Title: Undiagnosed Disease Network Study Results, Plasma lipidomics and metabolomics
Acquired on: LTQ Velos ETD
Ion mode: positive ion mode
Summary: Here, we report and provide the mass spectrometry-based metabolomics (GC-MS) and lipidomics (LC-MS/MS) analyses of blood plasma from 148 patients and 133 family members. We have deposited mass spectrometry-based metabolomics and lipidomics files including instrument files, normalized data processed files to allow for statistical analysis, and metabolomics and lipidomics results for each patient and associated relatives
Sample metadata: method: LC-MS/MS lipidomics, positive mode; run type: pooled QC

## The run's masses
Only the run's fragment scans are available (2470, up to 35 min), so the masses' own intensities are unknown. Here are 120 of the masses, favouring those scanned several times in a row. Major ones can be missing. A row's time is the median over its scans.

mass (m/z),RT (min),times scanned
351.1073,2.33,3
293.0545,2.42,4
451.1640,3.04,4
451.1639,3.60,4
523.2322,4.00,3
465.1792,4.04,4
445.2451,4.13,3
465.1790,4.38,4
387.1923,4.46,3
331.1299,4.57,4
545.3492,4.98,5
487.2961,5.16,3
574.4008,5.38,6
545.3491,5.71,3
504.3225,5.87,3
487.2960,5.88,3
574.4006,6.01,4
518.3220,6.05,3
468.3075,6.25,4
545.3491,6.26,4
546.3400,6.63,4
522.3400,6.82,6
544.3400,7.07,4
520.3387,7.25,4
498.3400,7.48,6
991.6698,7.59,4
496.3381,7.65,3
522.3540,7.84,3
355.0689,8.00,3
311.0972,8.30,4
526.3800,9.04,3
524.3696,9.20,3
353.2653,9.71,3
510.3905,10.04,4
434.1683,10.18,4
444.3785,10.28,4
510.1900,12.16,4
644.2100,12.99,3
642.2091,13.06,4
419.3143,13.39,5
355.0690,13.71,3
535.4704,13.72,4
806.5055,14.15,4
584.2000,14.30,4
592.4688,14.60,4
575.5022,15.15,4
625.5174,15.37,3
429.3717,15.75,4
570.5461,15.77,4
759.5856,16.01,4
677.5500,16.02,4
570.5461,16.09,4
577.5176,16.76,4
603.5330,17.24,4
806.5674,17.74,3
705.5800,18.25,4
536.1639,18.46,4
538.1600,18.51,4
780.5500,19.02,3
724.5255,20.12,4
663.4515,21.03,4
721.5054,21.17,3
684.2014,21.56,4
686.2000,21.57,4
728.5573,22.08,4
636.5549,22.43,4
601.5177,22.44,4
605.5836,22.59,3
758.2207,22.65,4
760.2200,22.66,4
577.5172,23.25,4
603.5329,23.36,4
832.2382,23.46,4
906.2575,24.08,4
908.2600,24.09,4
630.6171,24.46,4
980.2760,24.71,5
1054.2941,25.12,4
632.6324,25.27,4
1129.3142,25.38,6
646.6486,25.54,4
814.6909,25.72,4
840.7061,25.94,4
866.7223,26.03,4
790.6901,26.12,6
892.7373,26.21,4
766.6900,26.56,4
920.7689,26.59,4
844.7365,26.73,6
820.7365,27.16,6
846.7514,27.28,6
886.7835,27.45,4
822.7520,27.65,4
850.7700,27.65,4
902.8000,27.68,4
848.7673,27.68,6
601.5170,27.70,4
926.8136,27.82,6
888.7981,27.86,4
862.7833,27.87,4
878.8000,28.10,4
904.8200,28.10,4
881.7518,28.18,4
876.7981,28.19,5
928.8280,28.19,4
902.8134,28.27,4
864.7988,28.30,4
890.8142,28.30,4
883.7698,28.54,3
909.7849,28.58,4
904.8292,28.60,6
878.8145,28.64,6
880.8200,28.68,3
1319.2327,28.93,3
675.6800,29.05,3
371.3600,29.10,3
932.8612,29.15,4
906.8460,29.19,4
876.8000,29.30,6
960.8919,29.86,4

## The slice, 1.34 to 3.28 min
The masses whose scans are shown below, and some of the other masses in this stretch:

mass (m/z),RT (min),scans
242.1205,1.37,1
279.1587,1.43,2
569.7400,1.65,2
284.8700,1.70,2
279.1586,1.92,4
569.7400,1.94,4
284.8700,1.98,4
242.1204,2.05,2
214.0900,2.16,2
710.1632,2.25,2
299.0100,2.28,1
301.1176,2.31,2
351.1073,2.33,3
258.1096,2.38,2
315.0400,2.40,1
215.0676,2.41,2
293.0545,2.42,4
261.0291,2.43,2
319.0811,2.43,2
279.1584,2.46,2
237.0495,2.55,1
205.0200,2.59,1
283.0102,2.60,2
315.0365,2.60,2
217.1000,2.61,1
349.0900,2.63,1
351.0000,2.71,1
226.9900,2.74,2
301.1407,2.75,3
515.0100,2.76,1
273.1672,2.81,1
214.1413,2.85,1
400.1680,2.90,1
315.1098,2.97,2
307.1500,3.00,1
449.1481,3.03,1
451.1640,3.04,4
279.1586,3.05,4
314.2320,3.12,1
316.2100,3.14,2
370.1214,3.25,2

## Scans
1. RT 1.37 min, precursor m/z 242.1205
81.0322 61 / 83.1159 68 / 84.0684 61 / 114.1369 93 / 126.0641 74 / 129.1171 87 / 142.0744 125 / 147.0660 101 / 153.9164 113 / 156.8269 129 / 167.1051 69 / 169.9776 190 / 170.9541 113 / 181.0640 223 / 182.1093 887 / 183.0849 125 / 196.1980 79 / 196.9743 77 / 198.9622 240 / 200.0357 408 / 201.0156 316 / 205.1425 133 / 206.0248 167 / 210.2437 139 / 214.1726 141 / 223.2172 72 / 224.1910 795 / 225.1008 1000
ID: Best ion formula, uncertain: C12H20NO2S+. This scan alone may not settle the call. Much of the strong signal is not assigned to this ion.

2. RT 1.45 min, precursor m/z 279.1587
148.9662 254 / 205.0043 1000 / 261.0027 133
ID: Composition C16H23O4+; not identified further. This scan alone may not settle the call. Much of the strong signal is not assigned to this ion.

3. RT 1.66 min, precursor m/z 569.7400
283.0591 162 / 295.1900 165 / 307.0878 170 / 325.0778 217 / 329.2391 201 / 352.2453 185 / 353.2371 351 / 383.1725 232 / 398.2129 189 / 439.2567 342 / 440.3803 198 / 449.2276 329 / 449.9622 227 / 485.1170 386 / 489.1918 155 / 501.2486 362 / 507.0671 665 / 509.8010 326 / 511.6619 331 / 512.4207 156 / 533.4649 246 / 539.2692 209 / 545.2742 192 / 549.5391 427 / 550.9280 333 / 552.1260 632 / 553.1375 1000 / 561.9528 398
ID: Reads as inorganic or metal-containing ion. This scan alone may not settle the call.

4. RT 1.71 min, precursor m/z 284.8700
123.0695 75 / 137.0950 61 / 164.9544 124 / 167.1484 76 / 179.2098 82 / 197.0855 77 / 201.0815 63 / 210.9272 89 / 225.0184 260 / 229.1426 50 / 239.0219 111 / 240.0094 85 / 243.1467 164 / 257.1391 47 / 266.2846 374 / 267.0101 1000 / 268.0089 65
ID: Reads as inorganic or metal-containing ion. This scan alone may not settle the call.

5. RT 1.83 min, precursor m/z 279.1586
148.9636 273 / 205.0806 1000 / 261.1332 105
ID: Best ion formula, uncertain: C16H23O4+. This scan alone may not settle the call. Much of the strong signal is not assigned to this ion.

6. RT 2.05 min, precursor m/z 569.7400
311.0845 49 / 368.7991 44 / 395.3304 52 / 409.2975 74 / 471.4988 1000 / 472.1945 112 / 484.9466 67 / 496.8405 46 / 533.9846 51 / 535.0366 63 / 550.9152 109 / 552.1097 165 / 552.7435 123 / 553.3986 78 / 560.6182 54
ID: Reads as inorganic or metal-containing ion. This scan alone may not settle the call.

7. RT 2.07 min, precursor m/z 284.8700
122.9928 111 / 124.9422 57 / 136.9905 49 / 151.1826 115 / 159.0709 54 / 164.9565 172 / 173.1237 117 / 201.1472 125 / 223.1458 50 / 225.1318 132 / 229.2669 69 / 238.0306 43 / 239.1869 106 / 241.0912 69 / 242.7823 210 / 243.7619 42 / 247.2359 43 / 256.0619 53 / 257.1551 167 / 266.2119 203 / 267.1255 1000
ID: Reads as inorganic or metal-containing ion. This scan alone may not settle the call.

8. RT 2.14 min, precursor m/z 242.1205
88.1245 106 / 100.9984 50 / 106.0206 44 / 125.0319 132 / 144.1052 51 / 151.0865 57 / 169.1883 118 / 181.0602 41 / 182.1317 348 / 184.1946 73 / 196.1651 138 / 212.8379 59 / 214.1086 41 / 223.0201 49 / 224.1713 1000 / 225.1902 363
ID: Best ion formula, uncertain: C12H20NO2S+. This scan alone may not settle the call. Much of the strong signal is not assigned to this ion.

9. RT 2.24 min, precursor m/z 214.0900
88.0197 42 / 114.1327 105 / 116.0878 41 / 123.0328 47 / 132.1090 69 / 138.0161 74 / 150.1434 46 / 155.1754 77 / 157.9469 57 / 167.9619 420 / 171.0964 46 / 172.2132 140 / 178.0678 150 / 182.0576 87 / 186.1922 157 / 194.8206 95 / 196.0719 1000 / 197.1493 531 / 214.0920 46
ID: Best ion formula, uncertain: C10H16NO2S+. This scan alone may not settle the call. Much of the strong signal is not assigned to this ion.

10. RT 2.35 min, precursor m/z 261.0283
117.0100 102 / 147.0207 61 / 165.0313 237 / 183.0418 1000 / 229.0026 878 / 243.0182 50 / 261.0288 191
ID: Reads as metal adduct ion.

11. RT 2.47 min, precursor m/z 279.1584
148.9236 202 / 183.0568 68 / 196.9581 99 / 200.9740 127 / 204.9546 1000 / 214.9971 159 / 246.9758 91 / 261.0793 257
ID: Composition C16H23O4+; not identified further. This scan alone may not settle the call. Much of the strong signal is not assigned to this ion.

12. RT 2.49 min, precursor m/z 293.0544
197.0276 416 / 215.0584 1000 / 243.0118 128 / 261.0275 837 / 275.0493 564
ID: Reads as inorganic or metal-containing ion. This scan alone may not settle the call.

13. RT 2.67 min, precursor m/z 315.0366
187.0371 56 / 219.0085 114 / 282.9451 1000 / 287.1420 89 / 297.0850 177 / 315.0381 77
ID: Reads as inorganic or metal-containing ion. This scan alone may not settle the call.

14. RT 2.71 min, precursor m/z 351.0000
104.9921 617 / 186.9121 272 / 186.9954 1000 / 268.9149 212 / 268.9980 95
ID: Likely salt cluster ion: C8H12O8Na5+.

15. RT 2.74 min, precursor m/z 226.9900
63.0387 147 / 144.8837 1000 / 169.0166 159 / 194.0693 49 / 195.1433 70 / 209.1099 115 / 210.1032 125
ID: Reads as inorganic or metal-containing ion. This scan alone may not settle the call.

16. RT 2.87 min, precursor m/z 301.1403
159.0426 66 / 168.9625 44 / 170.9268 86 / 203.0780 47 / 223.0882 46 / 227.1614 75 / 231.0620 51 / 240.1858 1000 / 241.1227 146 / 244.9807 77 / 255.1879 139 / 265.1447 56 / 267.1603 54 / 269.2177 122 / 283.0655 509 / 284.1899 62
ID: Best ion formula, uncertain: C16H22NaO4+. This scan alone may not settle the call.

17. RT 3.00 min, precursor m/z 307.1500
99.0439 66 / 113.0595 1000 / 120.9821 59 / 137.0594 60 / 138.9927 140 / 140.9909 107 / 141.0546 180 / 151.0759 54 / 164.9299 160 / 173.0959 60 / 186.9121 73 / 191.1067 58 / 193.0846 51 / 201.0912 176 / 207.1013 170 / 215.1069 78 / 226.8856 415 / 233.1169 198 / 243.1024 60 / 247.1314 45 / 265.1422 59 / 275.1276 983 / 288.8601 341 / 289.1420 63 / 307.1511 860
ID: Small ions: 141.0546 C7H9O3+, 113.0595 C6H9O2+, 99.0439 C5H7O2+. Formula: undetermined. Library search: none.

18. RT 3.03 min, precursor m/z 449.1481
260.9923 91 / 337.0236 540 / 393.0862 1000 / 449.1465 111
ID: Losses from the precursor: C4H8 to 393.0862. Candidate ion formulas, none certain: C20H25N4O6S+, score 0.55. Top candidate: [M+H]+ of C20H24N4O6S. Under C20H25N4O6S+: assigned ions: 393.0862 C16H17N4O6S+, 337.0236 C12H9N4O6S+, 260.9923 C6H5N4O6S+. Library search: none.

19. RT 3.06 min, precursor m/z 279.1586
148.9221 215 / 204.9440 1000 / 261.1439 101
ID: Composition C16H23O4+; not identified further. This scan alone may not settle the call. Much of the strong signal is not assigned to this ion.

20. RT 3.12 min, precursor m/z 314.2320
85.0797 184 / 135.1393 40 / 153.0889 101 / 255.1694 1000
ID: Composition C17H32NO4+; not identified further. This scan alone may not settle the call. Much of the strong signal is not assigned to this ion.

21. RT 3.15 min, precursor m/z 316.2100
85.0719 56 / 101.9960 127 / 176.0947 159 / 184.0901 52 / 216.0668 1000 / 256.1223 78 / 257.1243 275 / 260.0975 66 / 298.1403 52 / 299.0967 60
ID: Best ion formula, uncertain: C16H30NO5+. This scan alone may not settle the call. Much of the strong signal is not assigned to this ion.

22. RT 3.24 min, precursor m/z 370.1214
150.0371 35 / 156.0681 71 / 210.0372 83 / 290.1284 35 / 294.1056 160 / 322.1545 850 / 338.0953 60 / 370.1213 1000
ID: Candidate ion formulas, none certain: C19H20N3O3S+, score 0.85. Top candidate: [M+H]+ of C19H19N3O3S. Under C19H20N3O3S+: assigned product ions: 338.0953 C18H16N3O2S+, 322.1545 C19H20N3O2+, 294.1056 C17H16N3S+, 210.0372 C13H8NS+. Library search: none.

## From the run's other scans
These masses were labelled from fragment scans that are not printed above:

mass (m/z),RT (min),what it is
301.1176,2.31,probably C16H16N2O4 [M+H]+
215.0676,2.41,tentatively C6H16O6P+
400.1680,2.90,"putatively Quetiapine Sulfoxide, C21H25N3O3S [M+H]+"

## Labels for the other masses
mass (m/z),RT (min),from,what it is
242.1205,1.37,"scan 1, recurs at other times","tentatively C12H20NO2S+ (the spectrum may be mixed) (perhaps background, or a peak's tail)"
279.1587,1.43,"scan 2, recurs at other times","probably C16H23O4+ (the spectrum may be mixed) (perhaps background, or a peak's tail)"
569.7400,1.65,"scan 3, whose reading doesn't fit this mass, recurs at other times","unknown (perhaps background, or a peak's tail)"
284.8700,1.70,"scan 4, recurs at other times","probably an inorganic or metal-containing ion (perhaps background, or a peak's tail)"
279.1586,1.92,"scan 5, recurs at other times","tentatively C16H23O4+ (the spectrum may be mixed) (perhaps background, or a peak's tail)"
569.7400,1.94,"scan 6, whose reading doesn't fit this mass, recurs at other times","unknown (perhaps background, or a peak's tail)"
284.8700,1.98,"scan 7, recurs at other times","probably an inorganic or metal-containing ion (perhaps background, or a peak's tail)"
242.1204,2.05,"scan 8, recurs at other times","tentatively C12H20NO2S+ (the spectrum may be mixed) (perhaps background, or a peak's tail)"
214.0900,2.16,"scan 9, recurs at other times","tentatively C10H16NO2S+ (the spectrum may be mixed) (perhaps background, or a peak's tail)"
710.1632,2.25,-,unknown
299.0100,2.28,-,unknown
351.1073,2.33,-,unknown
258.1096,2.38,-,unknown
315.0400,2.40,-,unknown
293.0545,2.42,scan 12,probably an inorganic or metal-containing ion
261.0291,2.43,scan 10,probably a metal adduct ion
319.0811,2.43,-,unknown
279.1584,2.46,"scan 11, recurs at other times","probably C16H23O4+ (the spectrum may be mixed) (perhaps background, or a peak's tail)"
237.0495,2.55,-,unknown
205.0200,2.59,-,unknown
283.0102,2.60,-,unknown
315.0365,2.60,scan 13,probably an inorganic or metal-containing ion
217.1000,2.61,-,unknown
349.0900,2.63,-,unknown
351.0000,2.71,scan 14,probably a salt cluster ion
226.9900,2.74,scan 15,probably an inorganic or metal-containing ion
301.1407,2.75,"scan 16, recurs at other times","tentatively C16H22NaO4+ (perhaps background, or a peak's tail)"
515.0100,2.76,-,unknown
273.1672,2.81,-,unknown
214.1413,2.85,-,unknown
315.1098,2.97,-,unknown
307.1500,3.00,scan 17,unknown
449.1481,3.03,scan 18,unknown
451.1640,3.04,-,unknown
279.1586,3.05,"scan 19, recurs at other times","probably C16H23O4+ (the spectrum may be mixed) (perhaps background, or a peak's tail)"
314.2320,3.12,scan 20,probably C17H32NO4+ (the spectrum may be mixed)
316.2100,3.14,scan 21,tentatively C16H30NO5+ (the spectrum may be mixed)
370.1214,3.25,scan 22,unknown